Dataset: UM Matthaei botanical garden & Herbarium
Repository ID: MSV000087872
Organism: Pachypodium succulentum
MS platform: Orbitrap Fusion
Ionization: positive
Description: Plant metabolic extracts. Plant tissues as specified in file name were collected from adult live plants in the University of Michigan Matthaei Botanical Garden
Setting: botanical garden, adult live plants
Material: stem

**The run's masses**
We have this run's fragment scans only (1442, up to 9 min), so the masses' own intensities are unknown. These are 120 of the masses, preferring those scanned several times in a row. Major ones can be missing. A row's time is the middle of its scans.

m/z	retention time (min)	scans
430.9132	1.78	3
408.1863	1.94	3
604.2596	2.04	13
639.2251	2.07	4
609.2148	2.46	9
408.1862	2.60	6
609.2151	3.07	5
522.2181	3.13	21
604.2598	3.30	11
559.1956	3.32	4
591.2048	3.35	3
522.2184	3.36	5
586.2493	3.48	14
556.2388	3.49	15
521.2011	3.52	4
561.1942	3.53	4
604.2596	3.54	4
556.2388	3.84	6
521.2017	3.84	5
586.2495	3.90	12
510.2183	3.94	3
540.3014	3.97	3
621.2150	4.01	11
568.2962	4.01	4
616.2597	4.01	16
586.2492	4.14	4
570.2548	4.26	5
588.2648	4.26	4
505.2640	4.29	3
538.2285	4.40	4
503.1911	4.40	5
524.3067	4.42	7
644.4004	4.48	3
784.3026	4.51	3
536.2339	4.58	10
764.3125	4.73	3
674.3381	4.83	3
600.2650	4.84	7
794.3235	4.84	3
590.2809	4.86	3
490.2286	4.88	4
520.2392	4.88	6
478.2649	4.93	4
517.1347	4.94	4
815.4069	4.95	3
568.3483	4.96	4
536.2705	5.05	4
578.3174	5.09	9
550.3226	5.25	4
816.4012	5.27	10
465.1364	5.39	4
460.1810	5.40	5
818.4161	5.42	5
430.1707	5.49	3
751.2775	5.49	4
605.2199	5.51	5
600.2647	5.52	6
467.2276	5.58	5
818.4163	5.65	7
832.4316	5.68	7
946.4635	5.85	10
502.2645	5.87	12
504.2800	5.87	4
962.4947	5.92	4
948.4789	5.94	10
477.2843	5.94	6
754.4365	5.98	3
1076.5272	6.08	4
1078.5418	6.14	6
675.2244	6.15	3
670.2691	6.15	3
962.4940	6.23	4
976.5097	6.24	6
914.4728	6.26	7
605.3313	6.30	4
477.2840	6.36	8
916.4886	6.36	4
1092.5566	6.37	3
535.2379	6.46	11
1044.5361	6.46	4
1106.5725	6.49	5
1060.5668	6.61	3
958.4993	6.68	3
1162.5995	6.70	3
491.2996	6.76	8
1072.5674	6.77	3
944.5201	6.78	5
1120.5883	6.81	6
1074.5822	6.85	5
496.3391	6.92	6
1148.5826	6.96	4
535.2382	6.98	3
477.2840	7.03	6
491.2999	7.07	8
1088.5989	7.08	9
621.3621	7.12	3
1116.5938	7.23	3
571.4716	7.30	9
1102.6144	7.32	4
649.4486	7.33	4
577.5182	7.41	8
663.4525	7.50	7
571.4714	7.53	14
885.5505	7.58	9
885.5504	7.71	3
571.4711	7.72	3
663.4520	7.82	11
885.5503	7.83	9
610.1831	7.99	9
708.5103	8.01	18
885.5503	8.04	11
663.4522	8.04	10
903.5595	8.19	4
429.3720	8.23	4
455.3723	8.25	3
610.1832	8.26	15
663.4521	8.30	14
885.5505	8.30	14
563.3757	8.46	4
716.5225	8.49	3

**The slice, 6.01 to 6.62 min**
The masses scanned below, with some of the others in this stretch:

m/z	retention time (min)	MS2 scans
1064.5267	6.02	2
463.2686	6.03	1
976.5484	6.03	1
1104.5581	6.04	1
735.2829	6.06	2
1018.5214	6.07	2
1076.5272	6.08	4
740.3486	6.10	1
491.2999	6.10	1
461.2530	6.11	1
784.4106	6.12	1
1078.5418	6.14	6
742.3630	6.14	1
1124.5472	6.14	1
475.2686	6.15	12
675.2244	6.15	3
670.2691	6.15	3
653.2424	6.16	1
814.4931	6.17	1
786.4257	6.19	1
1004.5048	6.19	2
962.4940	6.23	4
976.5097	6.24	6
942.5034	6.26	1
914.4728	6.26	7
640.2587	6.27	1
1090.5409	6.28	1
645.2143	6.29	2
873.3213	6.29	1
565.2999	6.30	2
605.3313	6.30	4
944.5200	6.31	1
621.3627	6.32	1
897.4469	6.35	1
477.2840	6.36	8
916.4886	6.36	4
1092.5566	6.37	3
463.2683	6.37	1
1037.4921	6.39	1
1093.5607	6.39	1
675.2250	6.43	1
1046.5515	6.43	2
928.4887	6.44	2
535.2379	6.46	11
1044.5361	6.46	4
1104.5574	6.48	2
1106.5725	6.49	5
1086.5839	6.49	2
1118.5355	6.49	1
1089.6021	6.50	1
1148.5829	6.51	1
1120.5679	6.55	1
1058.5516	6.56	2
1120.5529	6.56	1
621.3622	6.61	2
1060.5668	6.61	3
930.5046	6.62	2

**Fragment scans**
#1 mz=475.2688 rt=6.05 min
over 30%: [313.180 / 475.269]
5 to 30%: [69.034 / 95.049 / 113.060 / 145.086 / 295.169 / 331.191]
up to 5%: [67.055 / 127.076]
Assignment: Ion formula C27H39O7+; adduct and structure open. (p = 0.99).
Assigned peaks:
  m/z 475.269 C27H39O7+ (precursor)
  m/z 331.191 C20H27O4+
  m/z 313.180 C20H25O3+
  m/z 295.169 C20H23O2+
  m/z 145.086 C7H13O3+
  m/z 127.076 C7H11O2+
  m/z 113.060 C6H9O2+
  m/z 95.049 C6H7O+
  m/z 69.034 C4H5O+
  m/z 67.055 C5H7+

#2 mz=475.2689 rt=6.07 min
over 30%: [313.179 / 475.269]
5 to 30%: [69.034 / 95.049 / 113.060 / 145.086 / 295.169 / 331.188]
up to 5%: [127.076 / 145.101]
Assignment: Ion formula C27H39O7+; adduct and structure open. (p = 0.99).
Assigned peaks:
  m/z 475.269 C27H39O7+ (precursor)
  m/z 313.179 C20H25O3+
  m/z 295.169 C20H23O2+
  m/z 145.101 C11H13+
  m/z 145.086 C7H13O3+
  m/z 127.076 C7H11O2+
  m/z 113.060 C6H9O2+
  m/z 95.049 C6H7O+
  m/z 69.034 C4H5O+

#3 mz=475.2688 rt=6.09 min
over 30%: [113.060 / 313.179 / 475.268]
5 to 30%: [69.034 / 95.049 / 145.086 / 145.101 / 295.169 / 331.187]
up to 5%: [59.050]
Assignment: Ion formula C27H39O7+; adduct and structure open. (p = 0.99).
Assigned peaks:
  m/z 475.268 C27H39O7+ (precursor)
  m/z 313.179 C20H25O3+
  m/z 295.169 C20H23O2+
  m/z 145.101 C11H13+
  m/z 145.086 C7H13O3+
  m/z 113.060 C6H9O2+
  m/z 95.049 C6H7O+
  m/z 69.034 C4H5O+
  m/z 59.050 C3H7O+

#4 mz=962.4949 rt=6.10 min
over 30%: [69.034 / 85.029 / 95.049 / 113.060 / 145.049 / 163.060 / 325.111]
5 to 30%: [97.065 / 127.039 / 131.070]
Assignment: Ion C46H76NO20+, likely [M+NH4]+ of C46H72O20; structure open. (p = 0.95). Class: Organooxygen compounds.
Assigned peaks:
  m/z 325.111 C12H21O10+
  m/z 163.060 C6H11O5+
  m/z 131.070 C6H11O3+
  m/z 127.039 C6H7O3+
  m/z 113.060 C6H9O2+
  m/z 97.065 C6H9O+
  m/z 95.049 C6H7O+
  m/z 85.029 C4H5O2+
  m/z 69.034 C4H5O+

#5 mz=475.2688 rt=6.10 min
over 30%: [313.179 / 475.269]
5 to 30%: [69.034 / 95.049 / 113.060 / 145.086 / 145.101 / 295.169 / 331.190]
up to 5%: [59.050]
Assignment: Ion formula C27H39O7+; adduct and structure open. (p = 0.99).
Assigned peaks:
  m/z 475.269 C27H39O7+ (precursor)
  m/z 331.190 C20H27O4+
  m/z 313.179 C20H25O3+
  m/z 295.169 C20H23O2+
  m/z 145.101 C11H13+
  m/z 145.086 C7H13O3+
  m/z 113.060 C6H9O2+
  m/z 95.049 C6H7O+
  m/z 69.034 C4H5O+
  m/z 59.050 C3H7O+

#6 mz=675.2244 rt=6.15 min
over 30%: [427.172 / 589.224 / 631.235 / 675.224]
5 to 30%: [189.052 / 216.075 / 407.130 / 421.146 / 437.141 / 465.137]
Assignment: Ion C31H40NaO15+, likely [M+Na]+ of C31H40O15; structure open. (p = 0.98).
Assigned peaks:
  m/z 675.224 C31H40NaO15+ (precursor)
  m/z 631.235 C30H40NaO13+ loss of CO2
  m/z 589.224 C28H38NaO12+ loss of C3H2O3
  m/z 437.141 C19H26NaO10+
  m/z 427.172 C22H28NaO7+
  m/z 421.146 C19H26NaO9+
  m/z 407.130 C18H24NaO9+
  m/z 216.075 C11H13NaO3+•
  m/z 189.052 C9H10NaO3+

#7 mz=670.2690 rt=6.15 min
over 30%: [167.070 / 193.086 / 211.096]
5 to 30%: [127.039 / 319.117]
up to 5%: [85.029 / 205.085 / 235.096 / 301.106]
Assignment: Elutes with scan 6, and the two masses fit one molecule, C31H40O15, as [M+Na]+ there and [M+NH4]+ here. So this ion is probably C31H44NO15+.
Assigned peaks:
  m/z 319.117 C17H19O6+
  m/z 235.096 C13H15O4+
  m/z 211.096 C11H15O4+
  m/z 193.086 C11H13O3+
  m/z 167.070 C9H11O3+
  m/z 127.039 C6H7O3+

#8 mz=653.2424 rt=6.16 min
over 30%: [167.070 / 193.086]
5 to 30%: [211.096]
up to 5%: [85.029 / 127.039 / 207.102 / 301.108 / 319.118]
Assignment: Elutes with scan 6, and together they fit one molecule, C31H40O15, as [M+Na]+ there and [M+H]+ here. So this ion is probably C31H41O15+.
Assigned peaks:
  m/z 319.118 C17H19O6+
  m/z 211.096 C11H15O4+
  m/z 207.102 C12H15O3+
  m/z 193.086 C11H13O3+
  m/z 167.070 C9H11O3+

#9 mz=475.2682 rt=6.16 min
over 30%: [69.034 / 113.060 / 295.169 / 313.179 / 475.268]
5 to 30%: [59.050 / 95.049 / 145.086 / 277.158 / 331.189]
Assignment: Ion formula C27H39O7+; adduct and structure open. (p = 0.99).
Assigned peaks:
  m/z 475.268 C27H39O7+ (precursor)
  m/z 331.189 C20H27O4+
  m/z 313.179 C20H25O3+
  m/z 295.169 C20H23O2+
  m/z 145.086 C7H13O3+
  m/z 113.060 C6H9O2+
  m/z 95.049 C6H7O+
  m/z 69.034 C4H5O+
  m/z 59.050 C3H7O+

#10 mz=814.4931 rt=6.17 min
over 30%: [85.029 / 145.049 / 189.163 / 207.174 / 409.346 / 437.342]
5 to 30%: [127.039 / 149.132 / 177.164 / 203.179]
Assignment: Tentatively Caryocaroside II-1, CC1(C)CCC2(C(=O)O)CCC3(C)C(=CCC4C5(C)CCC(OC6OC(CO)C(O)C(OC7OC(CO)C(O)C(O)C7O)C6O)C(C)(CO)C5CCC43C)C2C1 or a related isomer (C42H68O14, [M+NH4]+). (p = 0.52).
Assigned peaks:
  m/z 437.342 C30H45O2+
  m/z 409.346 C29H45O+
  m/z 207.174 C14H23O+
  m/z 203.179 C15H23+
  m/z 189.163 C14H21+
  m/z 177.164 C13H21+
  m/z 149.132 C11H17+
  m/z 127.039 C6H7O3+
  m/z 85.029 C4H5O2+

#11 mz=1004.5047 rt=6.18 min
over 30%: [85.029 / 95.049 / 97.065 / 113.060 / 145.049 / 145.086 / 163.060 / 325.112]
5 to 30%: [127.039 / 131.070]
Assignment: Ion C48H78NO21+, likely [M+NH4]+ of C48H74O21; structure open. (p = 1.00).
Assigned peaks:
  m/z 325.112 C12H21O10+
  m/z 163.060 C6H11O5+
  m/z 145.086 C7H13O3+
  m/z 131.070 C6H11O3+
  m/z 127.039 C6H7O3+
  m/z 113.060 C6H9O2+
  m/z 97.065 C6H9O+
  m/z 95.049 C6H7O+
  m/z 85.029 C4H5O2+

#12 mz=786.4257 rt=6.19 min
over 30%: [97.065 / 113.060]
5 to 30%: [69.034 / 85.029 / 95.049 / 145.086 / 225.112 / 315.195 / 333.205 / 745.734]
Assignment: Ion C39H64NO15+, likely [M+NH4]+ of C39H60O15; structure open. (p = 0.99).
Assigned peaks:
  m/z 333.205 C20H29O4+
  m/z 315.195 C20H27O3+
  m/z 225.112 C12H17O4+
  m/z 145.086 C7H13O3+
  m/z 113.060 C6H9O2+
  m/z 97.065 C6H9O+
  m/z 95.049 C6H7O+
  m/z 85.029 C4H5O2+
  m/z 69.034 C4H5O+

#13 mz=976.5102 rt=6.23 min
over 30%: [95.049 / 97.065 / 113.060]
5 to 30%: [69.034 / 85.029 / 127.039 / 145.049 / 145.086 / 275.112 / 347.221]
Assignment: Ion C47H78NO20+, likely [M+NH4]+ of C47H74O20; structure open. (p = 0.98).
Assigned peaks:
  m/z 347.221 C21H31O4+
  m/z 275.112 C12H19O7+
  m/z 145.086 C7H13O3+
  m/z 127.039 C6H7O3+
  m/z 113.060 C6H9O2+
  m/z 97.065 C6H9O+
  m/z 95.049 C6H7O+
  m/z 85.029 C4H5O2+
  m/z 69.034 C4H5O+

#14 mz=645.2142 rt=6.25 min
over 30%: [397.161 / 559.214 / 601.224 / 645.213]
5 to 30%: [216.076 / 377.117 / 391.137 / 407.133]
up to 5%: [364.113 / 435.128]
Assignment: Ion C30H38NaO14+, likely [M+Na]+ of C30H38O14; structure open. (p = 0.98).
Assigned peaks:
  m/z 645.213 C30H38NaO14+ (precursor)
  m/z 601.224 C29H38NaO12+ loss of CO2
  m/z 559.214 C27H36NaO11+ loss of C3H2O3
  m/z 435.128 C21H23O10+
  m/z 397.161 C21H26NaO6+

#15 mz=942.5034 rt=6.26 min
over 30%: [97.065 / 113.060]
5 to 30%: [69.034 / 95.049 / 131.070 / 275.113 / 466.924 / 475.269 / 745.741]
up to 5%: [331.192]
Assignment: Ion C47H76NO18+, likely [M+NH4]+ of C47H72O18; structure open. (p = 0.94).
Assigned peaks:
  m/z 475.269 C27H39O7+
  m/z 331.192 C20H27O4+
  m/z 275.113 C12H19O7+
  m/z 131.070 C6H11O3+
  m/z 113.060 C6H9O2+
  m/z 97.065 C6H9O+
  m/z 95.049 C6H7O+
  m/z 69.034 C4H5O+

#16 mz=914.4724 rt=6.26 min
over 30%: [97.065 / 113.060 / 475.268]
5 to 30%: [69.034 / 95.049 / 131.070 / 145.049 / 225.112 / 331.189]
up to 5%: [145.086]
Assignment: Ion C45H72NO18+, likely [M+NH4]+ of C45H68O18; structure open. (p = 0.99).
Possible structures for C45H68O18 [M+NH4]+ (probability):
  COC1CC(OC2CC3=CCC4C(=O)C(c5ccoc5C)CCC4C3(C)CC2O)OC(C)C1OC1CC(O)C(OC2CC(O)C(OC3OC(CO)C(O)C(O)C3O)C(C)O2)C(C)O1 (in silico) 0.09
  COC1CC(OC2C(O)CC(OC3C(O)CC(OC4CC5=CCC6C(=O)C(c7ccoc7C)CCC6C5(C)CC4O)OC3C)OC2C)OC(C)C1OC1OC(CO)C(O)C(O)C1O 0.06
  none of these 0.85
Assigned peaks:
  m/z 475.268 C27H39O7+
  m/z 331.189 C20H27O4+
  m/z 225.112 C12H17O4+
  m/z 145.086 C7H13O3+
  m/z 131.070 C6H11O3+
  m/z 113.060 C6H9O2+
  m/z 97.065 C6H9O+
  m/z 95.049 C6H7O+
  m/z 69.034 C4H5O+

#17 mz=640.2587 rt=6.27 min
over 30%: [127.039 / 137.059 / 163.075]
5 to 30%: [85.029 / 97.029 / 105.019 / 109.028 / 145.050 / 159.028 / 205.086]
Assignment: Elutes with scan 14, and the two masses fit one molecule, C30H38O14, as [M+Na]+ there and [M+NH4]+ here. The ion is then C30H42NO14+.
Assigned peaks:
  m/z 205.086 C12H13O3+
  m/z 163.075 C10H11O2+
  m/z 159.028 C6H7O5+
  m/z 137.059 C8H9O2+
  m/z 127.039 C6H7O3+
  m/z 109.028 C6H5O2+
  m/z 105.019 C3H5O4+
  m/z 97.029 C5H5O2+
  m/z 85.029 C4H5O2+

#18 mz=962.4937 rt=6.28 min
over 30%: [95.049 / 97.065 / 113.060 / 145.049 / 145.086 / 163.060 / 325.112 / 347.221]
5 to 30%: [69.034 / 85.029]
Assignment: Ion C46H76NO20+, likely [M+NH4]+ of C46H72O20; structure open. (p = 0.95).
Assigned peaks:
  m/z 347.221 C21H31O4+
  m/z 325.112 C12H21O10+
  m/z 163.060 C6H11O5+
  m/z 145.086 C7H13O3+
  m/z 113.060 C6H9O2+
  m/z 97.065 C6H9O+
  m/z 95.049 C6H7O+
  m/z 85.029 C4H5O2+
  m/z 69.034 C4H5O+

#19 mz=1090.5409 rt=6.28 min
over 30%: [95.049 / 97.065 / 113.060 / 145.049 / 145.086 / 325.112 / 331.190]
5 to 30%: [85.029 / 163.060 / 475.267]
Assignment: Ion C52H84NO23+, likely [M+NH4]+ of C52H80O23; structure open. (p = 0.99).
Possible structures for C52H80O23 [M+NH4]+ (probability):
  COC1CC(OC2CC3=CCC4C(=O)C(c5ccoc5C)CCC4C3(C)CC2O)OC(C)C1OC1CC(O)C(OC2CC(OC)C(OC3OC(COC4OC(CO)C(O)C(O)C4O)C(O)C(O)C3O)C(C)O2)C(C)O1 0.44
  none of these 0.56
Assigned peaks:
  m/z 475.267 C27H39O7+
  m/z 331.190 C20H27O4+
  m/z 325.112 C12H21O10+
  m/z 163.060 C6H11O5+
  m/z 145.086 C7H13O3+
  m/z 113.060 C6H9O2+
  m/z 97.065 C6H9O+
  m/z 95.049 C6H7O+
  m/z 85.029 C4H5O2+

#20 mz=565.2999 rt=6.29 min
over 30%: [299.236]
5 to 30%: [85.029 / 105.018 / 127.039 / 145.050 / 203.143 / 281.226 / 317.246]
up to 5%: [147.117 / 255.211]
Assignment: Ion C30H45O10+, likely [M+H]+ of C30H44O10; structure open. (p = 0.89).
Possible structures for C30H44O10 [M+H]+ (probability):
  CC(=O)C1CCC2C3CC=C4CC(OC5OC(COC(=O)CC(=O)O)C(O)C(O)C5O)CCC4(C)C3CCC12C (in silico) 0.19
  none of these 0.81
Assigned peaks:
  m/z 317.246 C21H33O2+
  m/z 299.236 C21H31O+
  m/z 281.226 C21H29+
  m/z 255.211 C19H27+
  m/z 203.143 C14H19O+
  m/z 147.117 C11H15+
  m/z 127.039 C6H7O3+
  m/z 105.018 C3H5O4+
  m/z 85.029 C4H5O2+

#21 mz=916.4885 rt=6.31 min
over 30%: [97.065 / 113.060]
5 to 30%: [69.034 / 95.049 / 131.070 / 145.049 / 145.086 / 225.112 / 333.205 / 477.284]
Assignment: Ion C45H74NO18+, likely [M+NH4]+ of C45H70O18; structure open. (p = 0.98).
Assigned peaks:
  m/z 477.284 C27H41O7+
  m/z 333.205 C20H29O4+
  m/z 225.112 C12H17O4+
  m/z 145.086 C7H13O3+
  m/z 131.070 C6H11O3+
  m/z 113.060 C6H9O2+
  m/z 97.065 C6H9O+
  m/z 95.049 C6H7O+
  m/z 69.034 C4H5O+

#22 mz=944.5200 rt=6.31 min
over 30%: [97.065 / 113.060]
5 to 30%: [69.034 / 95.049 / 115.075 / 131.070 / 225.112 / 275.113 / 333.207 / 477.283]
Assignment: Ion C47H78NO18+, likely [M+NH4]+ of C47H74O18; structure open. (p = 0.96).
Possible structures for C47H74O18 [M+NH4]+ (probability):
  COC1CC(OC2C(O)CC(OC3CCC4(C)C(=CCC5C4CCC4(C)C6C7COC6(C)OC54O7)C3)OC2C)OC(C)C1OC1CC(OC)C(OC2OC(CO)C(O)C(O)C2O)C(C)O1 (in silico) 0.06
  COC1CC(OC2CCC3(C)C(=CCC4C3CCC3(C)C5C6COC5(C)OC43O6)C2)OC(C)C1OC1CC(O)C(OC2CC(OC)C(OC3OC(CO)C(O)C(O)C3O)C(C)O2)C(C)O1 (in silico) 0.04
  none of these 0.90
Assigned peaks:
  m/z 477.283 C27H41O7+
  m/z 333.207 C20H29O4+
  m/z 275.113 C12H19O7+
  m/z 225.112 C12H17O4+
  m/z 131.070 C6H11O3+
  m/z 115.075 C6H11O2+
  m/z 113.060 C6H9O2+
  m/z 97.065 C6H9O+
  m/z 95.049 C6H7O+
  m/z 69.034 C4H5O+

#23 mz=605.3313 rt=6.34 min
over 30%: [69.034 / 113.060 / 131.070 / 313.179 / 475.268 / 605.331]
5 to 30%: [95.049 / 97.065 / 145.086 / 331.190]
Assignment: Ion C33H49O10+, likely [M+H]+ of C33H48O10; structure open. (p = 0.94).
Assigned peaks:
  m/z 605.331 C33H49O10+ (precursor)
  m/z 475.268 C27H39O7+
  m/z 331.190 C20H27O4+
  m/z 313.179 C20H25O3+
  m/z 145.086 C7H13O3+
  m/z 131.070 C6H11O3+
  m/z 113.060 C6H9O2+
  m/z 97.065 C6H9O+
  m/z 95.049 C6H7O+
  m/z 69.034 C4H5O+

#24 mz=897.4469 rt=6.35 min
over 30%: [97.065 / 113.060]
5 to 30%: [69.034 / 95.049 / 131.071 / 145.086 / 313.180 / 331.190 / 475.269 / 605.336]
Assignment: Tentative composition C45H69O18+. (p = 0.78).
Assigned peaks:
  m/z 605.336 C26H53O15+
  m/z 475.269 C27H39O7+
  m/z 331.190 C20H27O4+
  m/z 313.180 C20H25O3+
  m/z 145.086 C7H13O3+
  m/z 131.071 C6H11O3+
  m/z 113.060 C6H9O2+
  m/z 97.065 C6H9O+
  m/z 95.049 C6H7O+
  m/z 69.034 C4H5O+

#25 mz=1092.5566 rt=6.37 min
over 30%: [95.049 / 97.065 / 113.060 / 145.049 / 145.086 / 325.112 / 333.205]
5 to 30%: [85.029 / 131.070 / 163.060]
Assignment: Ion C52H86NO23+, likely [M+NH4]+ of C52H82O23; structure open. (p = 1.00).
Assigned peaks:
  m/z 333.205 C20H29O4+
  m/z 325.112 C12H21O10+
  m/z 163.060 C6H11O5+
  m/z 145.086 C7H13O3+
  m/z 131.070 C6H11O3+
  m/z 113.060 C6H9O2+
  m/z 97.065 C6H9O+
  m/z 95.049 C6H7O+
  m/z 85.029 C4H5O2+

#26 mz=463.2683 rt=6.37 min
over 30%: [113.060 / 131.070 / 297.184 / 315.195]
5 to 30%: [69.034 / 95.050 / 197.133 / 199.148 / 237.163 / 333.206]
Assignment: Ion C26H39O7+, likely [M+H]+ of C26H38O7; structure open. (p = 0.74).
Assigned peaks:
  m/z 333.206 C20H29O4+
  m/z 315.195 C20H27O3+
  m/z 297.184 C20H25O2+
  m/z 237.163 C18H21+
  m/z 199.148 C15H19+
  m/z 197.133 C15H17+
  m/z 131.070 C6H11O3+
  m/z 113.060 C6H9O2+
  m/z 95.050 C6H7O+
  m/z 69.034 C4H5O+

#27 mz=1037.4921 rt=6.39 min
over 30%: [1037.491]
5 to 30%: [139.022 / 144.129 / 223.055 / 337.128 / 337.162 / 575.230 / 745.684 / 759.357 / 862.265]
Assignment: Ion C50H78NaO21+, likely [M+Na]+ of C50H78O21; structure open. Another ion of the same compound would help confirm this. (p = 0.89).
Assigned peaks:
  m/z 1037.491 C50H78NaO21+ (precursor)
  m/z 575.230 C24H40NaO14+
  m/z 337.162 C16H26NaO6+
  m/z 337.128 C17H21O7+

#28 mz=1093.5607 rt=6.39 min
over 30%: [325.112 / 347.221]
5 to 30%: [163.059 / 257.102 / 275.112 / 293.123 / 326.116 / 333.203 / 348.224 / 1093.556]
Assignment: Ion C52H86NO23+, likely [M+NH4]+ of C52H82O23; structure open. The selected precursor is its M+1 isotope peak. (p = 0.93)

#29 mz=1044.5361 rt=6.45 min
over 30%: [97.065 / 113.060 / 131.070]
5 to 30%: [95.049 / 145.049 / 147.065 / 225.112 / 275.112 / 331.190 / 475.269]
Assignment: Ion C51H82NO21+, likely [M+NH4]+ of C51H78O21; structure open. (p = 0.99).
Possible structures for C51H78O21 [M+NH4]+ (probability):
  COC1CC(OC2CC3=CCC4C(=O)C(c5ccoc5C)CCC4C3(C)CC2O)OC(C)C1OC1CC(O)C(OC2CC(O)C(OC3CC(O)C(OC4OC(CO)C(O)C(O)C4O)C(C)O3)C(C)O2)C(C)O1 (in silico) 0.08
  COC1CC(OC2C(O)CC(OC3C(O)CC(OC4C(O)CC(OC5CC6=CCC7C(=O)C(c8ccoc8C)CCC7C6(C)CC5O)OC4C)OC3C)OC2C)OC(C)C1OC1OC(CO)C(O)C(O)C1O (in silico) 0.05
  none of these 0.87
Assigned peaks:
  m/z 475.269 C27H39O7+
  m/z 331.190 C20H27O4+
  m/z 275.112 C12H19O7+
  m/z 225.112 C12H17O4+
  m/z 147.065 C6H11O4+
  m/z 131.070 C6H11O3+
  m/z 113.060 C6H9O2+
  m/z 97.065 C6H9O+
  m/z 95.049 C6H7O+

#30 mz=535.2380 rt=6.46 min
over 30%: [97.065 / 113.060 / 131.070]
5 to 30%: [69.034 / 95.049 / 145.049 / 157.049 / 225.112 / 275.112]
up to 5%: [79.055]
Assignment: Tentative composition C24H39O13+. (p = 0.80).
Assigned peaks:
  m/z 275.112 C12H19O7+
  m/z 225.112 C12H17O4+
  m/z 157.049 C7H9O4+
  m/z 131.070 C6H11O3+
  m/z 113.060 C6H9O2+
  m/z 97.065 C6H9O+
  m/z 95.049 C6H7O+
  m/z 79.055 C6H7+
  m/z 69.034 C4H5O+

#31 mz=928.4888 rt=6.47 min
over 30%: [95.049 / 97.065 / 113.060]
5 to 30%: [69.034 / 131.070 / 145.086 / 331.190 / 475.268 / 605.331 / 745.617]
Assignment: Tentatively COC1CC(OC2CC3=CCC4C(=O)C(c5ccoc5C)CCC4C3(C)CC2O)OC(C)C1OC1CC(O)C(OC2CC(OC)C(OC3OC(CO)C(O)C(O)C3O)C(C)O2)C(C)O1 or a related isomer (C46H70O18, [M+NH4]+). (p = 0.51).
Possible structures for C46H70O18 [M+NH4]+ (probability):
  COC1CC(OC2CC3=CCC4C(=O)C(c5ccoc5C)CCC4C3(C)CC2O)OC(C)C1OC1CC(O)C(OC2CC(OC)C(OC3OC(CO)C(O)C(O)C3O)C(C)O2)C(C)O1 0.18
  none of these 0.82
Assigned peaks:
  m/z 605.331 C33H49O10+
  m/z 475.268 C27H39O7+
  m/z 331.190 C20H27O4+
  m/z 145.086 C7H13O3+
  m/z 131.070 C6H11O3+
  m/z 113.060 C6H9O2+
  m/z 97.065 C6H9O+
  m/z 95.049 C6H7O+
  m/z 69.034 C4H5O+

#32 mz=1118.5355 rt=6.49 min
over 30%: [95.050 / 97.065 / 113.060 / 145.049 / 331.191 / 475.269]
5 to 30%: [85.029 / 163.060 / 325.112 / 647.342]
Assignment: Tentative composition C53H84NO24+. (p = 0.59).
Assigned peaks:
  m/z 647.342 C35H51O11+
  m/z 475.269 C27H39O7+
  m/z 331.191 C20H27O4+
  m/z 325.112 C12H21O10+
  m/z 163.060 C6H11O5+
  m/z 113.060 C6H9O2+
  m/z 97.065 C6H9O+
  m/z 95.050 C6H7O+
  m/z 85.029 C4H5O2+

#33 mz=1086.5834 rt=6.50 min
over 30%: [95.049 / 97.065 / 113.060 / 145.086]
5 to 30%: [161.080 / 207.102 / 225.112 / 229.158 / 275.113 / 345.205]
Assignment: Ion C54H88NO21+, likely [M+NH4]+ of C54H84O21; structure open. (p = 0.99). Class: Organooxygen compounds.
Possible structures for C54H84O21 [M+NH4]+ (probability):
  COC1CC(OC2CC3=CCC4C(=O)C(C)(c5ccoc5C)CCC4C3(C)CC2O)OC(C)C1OC1CC(O)C(OC2CC(OC)C(OC3CC(OC)C(OC4OC(CO)C(O)C(O)C4O)C(C)O3)C(C)O2)C(C)O1 (in silico) 0.06
  COC1CC(OC2C(C)OC(OC3CC4=CCC5C(=O)C(C)(c6ccoc6C)CCC5C4(C)CC3O)CC2OC)OC(C)C1OC1CC(O)C(OC2CC(OC)C(OC3OC(CO)C(O)C(O)C3O)C(C)O2)C(C)O1 (in silico) 0.04
  none of these 0.90
Assigned peaks:
  m/z 345.205 C21H29O4+
  m/z 275.113 C12H19O7+
  m/z 229.158 C16H21O+
  m/z 225.112 C12H17O4+
  m/z 207.102 C12H15O3+
  m/z 161.080 C7H13O4+
  m/z 145.086 C7H13O3+
  m/z 113.060 C6H9O2+
  m/z 97.065 C6H9O+
  m/z 95.049 C6H7O+

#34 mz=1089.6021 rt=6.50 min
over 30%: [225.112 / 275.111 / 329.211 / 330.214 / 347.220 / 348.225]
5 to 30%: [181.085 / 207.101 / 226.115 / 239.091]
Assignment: Ion C54H90NO21+, likely [M+NH4]+ of C54H86O21; structure open. The selected precursor is its M+1 isotope peak. (p = 0.86)

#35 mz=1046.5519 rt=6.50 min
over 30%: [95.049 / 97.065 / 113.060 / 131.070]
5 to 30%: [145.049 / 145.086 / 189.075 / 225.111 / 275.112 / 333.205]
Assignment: Ion C51H84NO21+, likely [M+NH4]+ of C51H80O21; structure open. (p = 0.99).
Assigned peaks:
  m/z 333.205 C20H29O4+
  m/z 275.112 C12H19O7+
  m/z 225.111 C12H17O4+
  m/z 189.075 C8H13O5+
  m/z 145.086 C7H13O3+
  m/z 131.070 C6H11O3+
  m/z 113.060 C6H9O2+
  m/z 97.065 C6H9O+
  m/z 95.049 C6H7O+

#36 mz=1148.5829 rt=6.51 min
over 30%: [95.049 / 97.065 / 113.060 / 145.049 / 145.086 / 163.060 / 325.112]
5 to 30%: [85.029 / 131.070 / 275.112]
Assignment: Tentative composition C55H90NO24+. (p = 0.86).
Possible structures for C55H86O24 [M+NH4]+ (probability):
  Escin, CC=C(C)C(=O)OC1C(OC(C)=O)C2(CO)C(O)CC3(C)C(=CCC4C5(C)CCC(OC6OC(C(=O)O)C(OC7OC(CO)C(O)C(O)C7O)C(O)C6OC6OC(CO)C(O)C(O)C6O)C(C)(CO)C5CCC43C)C2CC1(C)C 0.26
  CC(=O)OCC1OC(OCC2OC(OC(=O)C34CCC(C)(C(=O)O)CC3C3=CCC5C6(C)CCC(OC7OCC(O)C(O)C7OC7OC(C)C(O)C(O)C7O)C(C)(C)C6CCC5(C)C3(C)CC4)C(O)C(O)C2O)C(O)C(O)C1O 0.04
  none of these 0.70
Assigned peaks:
  m/z 325.112 C12H21O10+
  m/z 275.112 C12H19O7+
  m/z 163.060 C6H11O5+
  m/z 145.086 C7H13O3+
  m/z 131.070 C6H11O3+
  m/z 113.060 C6H9O2+
  m/z 97.065 C6H9O+
  m/z 95.049 C6H7O+
  m/z 85.029 C4H5O2+

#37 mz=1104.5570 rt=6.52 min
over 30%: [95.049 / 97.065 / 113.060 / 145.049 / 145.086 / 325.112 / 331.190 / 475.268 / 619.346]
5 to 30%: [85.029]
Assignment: Ion C53H86NO23+, likely [M+NH4]+ of C53H82O23; structure open. (p = 0.99).
Assigned peaks:
  m/z 619.346 C34H51O10+
  m/z 475.268 C27H39O7+
  m/z 331.190 C20H27O4+
  m/z 325.112 C12H21O10+
  m/z 145.086 C7H13O3+
  m/z 113.060 C6H9O2+
  m/z 97.065 C6H9O+
  m/z 95.049 C6H7O+
  m/z 85.029 C4H5O2+

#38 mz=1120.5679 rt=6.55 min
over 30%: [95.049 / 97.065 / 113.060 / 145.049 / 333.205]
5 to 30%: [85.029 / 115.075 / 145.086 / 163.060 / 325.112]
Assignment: Low-mass fragments fit 145.086 C7H13O3+, 115.075 C6H11O2+, 113.060 C6H9O2+, 97.065 C6H9O+, 95.049 C6H7O+, 85.029 C4H5O2+. Formula: undetermined. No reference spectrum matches.

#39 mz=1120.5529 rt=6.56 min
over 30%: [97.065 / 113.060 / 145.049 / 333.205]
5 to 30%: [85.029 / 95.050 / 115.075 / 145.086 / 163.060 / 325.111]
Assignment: Ion C53H86NO24+, likely [M+NH4]+ of C53H82O24; structure open. (p = 0.83).
Assigned peaks:
  m/z 333.205 C20H29O4+
  m/z 325.111 C12H21O10+
  m/z 163.060 C6H11O5+
  m/z 145.086 C7H13O3+
  m/z 115.075 C6H11O2+
  m/z 113.060 C6H9O2+
  m/z 97.065 C6H9O+
  m/z 95.050 C6H7O+
  m/z 85.029 C4H5O2+

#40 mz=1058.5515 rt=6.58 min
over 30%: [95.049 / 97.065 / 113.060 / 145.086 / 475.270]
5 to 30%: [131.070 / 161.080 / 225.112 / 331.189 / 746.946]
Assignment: Ion C52H84NO21+, likely [M+NH4]+ of C52H80O21; structure open. (p = 0.98). Class: Organooxygen compounds.
Possible structures for C52H80O21 [M+NH4]+ (probability):
  COC1CC(OC2CC3=CCC4C(=O)C(c5ccoc5C)CCC4C3(C)CC2O)OC(C)C1OC1CC(O)C(OC2CC(O)C(OC3CC(OC)C(OC4OC(CO)C(O)C(O)C4O)C(C)O3)C(C)O2)C(C)O1 (in silico) 0.19
  none of these 0.81
Assigned peaks:
  m/z 475.270 C27H39O7+
  m/z 331.189 C20H27O4+
  m/z 225.112 C12H17O4+
  m/z 161.080 C7H13O4+
  m/z 145.086 C7H13O3+
  m/z 131.070 C6H11O3+
  m/z 113.060 C6H9O2+
  m/z 97.065 C6H9O+
  m/z 95.049 C6H7O+

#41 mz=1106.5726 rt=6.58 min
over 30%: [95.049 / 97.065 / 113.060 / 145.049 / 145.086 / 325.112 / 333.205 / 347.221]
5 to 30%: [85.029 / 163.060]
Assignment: Ion C53H88NO23+, likely [M+NH4]+ of C53H84O23; structure open. (p = 0.99). Class: Organooxygen compounds.
Assigned peaks:
  m/z 347.221 C21H31O4+
  m/z 333.205 C20H29O4+
  m/z 325.112 C12H21O10+
  m/z 163.060 C6H11O5+
  m/z 145.086 C7H13O3+
  m/z 113.060 C6H9O2+
  m/z 97.065 C6H9O+
  m/z 95.049 C6H7O+
  m/z 85.029 C4H5O2+

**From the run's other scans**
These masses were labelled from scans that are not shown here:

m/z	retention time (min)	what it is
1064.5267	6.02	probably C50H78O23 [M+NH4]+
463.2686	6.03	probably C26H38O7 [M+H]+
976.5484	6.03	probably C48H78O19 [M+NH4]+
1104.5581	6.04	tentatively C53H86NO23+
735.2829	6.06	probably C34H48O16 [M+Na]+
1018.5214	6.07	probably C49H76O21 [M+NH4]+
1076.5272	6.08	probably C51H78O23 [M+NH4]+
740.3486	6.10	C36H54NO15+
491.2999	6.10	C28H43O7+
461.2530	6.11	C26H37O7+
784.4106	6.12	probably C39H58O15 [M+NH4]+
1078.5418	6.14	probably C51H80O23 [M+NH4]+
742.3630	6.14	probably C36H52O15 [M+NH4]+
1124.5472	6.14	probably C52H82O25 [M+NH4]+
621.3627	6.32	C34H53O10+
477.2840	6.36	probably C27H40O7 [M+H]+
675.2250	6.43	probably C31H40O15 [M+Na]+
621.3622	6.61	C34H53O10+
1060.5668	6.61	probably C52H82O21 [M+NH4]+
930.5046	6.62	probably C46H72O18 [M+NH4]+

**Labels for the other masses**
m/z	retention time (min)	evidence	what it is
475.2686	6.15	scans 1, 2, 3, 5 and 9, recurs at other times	C27H39O7+ (perhaps background, or a peak's tail)
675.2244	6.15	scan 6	probably C31H40O15 [M+Na]+
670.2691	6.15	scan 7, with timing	probably [M+NH4]+ of the molecule that gives 675.2244 (C31H40O15)
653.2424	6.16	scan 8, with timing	probably [M+H]+ of the molecule that gives 675.2244 (C31H40O15)
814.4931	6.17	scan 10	tentatively Caryocaroside II-1 or an isomer, C42H68O14 [M+NH4]+
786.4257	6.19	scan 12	probably C39H60O15 [M+NH4]+
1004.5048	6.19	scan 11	probably C48H74O21 [M+NH4]+
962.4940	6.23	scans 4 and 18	probably C46H72O20 [M+NH4]+
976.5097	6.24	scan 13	probably C47H74O20 [M+NH4]+
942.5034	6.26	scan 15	probably C47H72O18 [M+NH4]+
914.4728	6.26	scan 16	probably C45H68O18 [M+NH4]+
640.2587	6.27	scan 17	probably C30H38O14 [M+NH4]+
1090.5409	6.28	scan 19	probably C52H80O23 [M+NH4]+
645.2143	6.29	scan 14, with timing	probably [M+Na]+ of the molecule that gives 640.2587 (C30H38O14)
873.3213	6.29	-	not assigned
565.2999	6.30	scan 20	probably C30H44O10 [M+H]+
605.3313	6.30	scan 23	probably C33H48O10 [M+H]+
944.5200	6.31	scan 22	probably C47H74O18 [M+NH4]+
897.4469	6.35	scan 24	tentatively C45H69O18+
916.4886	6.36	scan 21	probably C45H70O18 [M+NH4]+
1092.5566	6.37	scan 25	probably C52H82O23 [M+NH4]+
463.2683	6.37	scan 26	probably C26H38O7 [M+H]+
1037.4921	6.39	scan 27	probably C50H78O21 [M+Na]+
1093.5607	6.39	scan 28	perhaps an isotope peak of C52H86NO23+
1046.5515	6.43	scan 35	probably C51H80O21 [M+NH4]+
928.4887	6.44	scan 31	tentatively COC1CC(OC2CC3=CCC4C(=O)C(c5ccoc5C)CCC4C3(C)CC2O)OC(C)C1OC1CC(O)C(OC2CC(OC)C(OC3OC(CO)C(O)C(O)C3O)C(C)O2)C(C)O1 or an isomer, C46H70O18 [M+NH4]+
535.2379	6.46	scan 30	tentatively C24H39O13+
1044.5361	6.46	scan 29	probably C51H78O21 [M+NH4]+
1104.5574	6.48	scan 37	probably C53H82O23 [M+NH4]+
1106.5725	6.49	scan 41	probably C53H84O23 [M+NH4]+
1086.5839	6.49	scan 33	probably C54H84O21 [M+NH4]+
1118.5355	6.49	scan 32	tentatively C53H84NO24+
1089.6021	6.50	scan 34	perhaps an isotope peak of C54H90NO21+
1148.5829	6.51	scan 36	tentatively C55H90NO24+
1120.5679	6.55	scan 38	not assigned
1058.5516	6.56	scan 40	probably C52H80O21 [M+NH4]+
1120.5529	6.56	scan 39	probably C53H82O24 [M+NH4]+

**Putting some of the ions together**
- At 6.15 min, 3 masses probably come from one molecule, C31H40O15: 675.2244 [M+Na]+, 653.2424 [M+H]+ and 670.2691 [M+NH4]+.
- At 6.27 min, 2 masses probably come from one molecule, C30H38O14: 640.2587 [M+NH4]+ and 645.2143 [M+Na]+.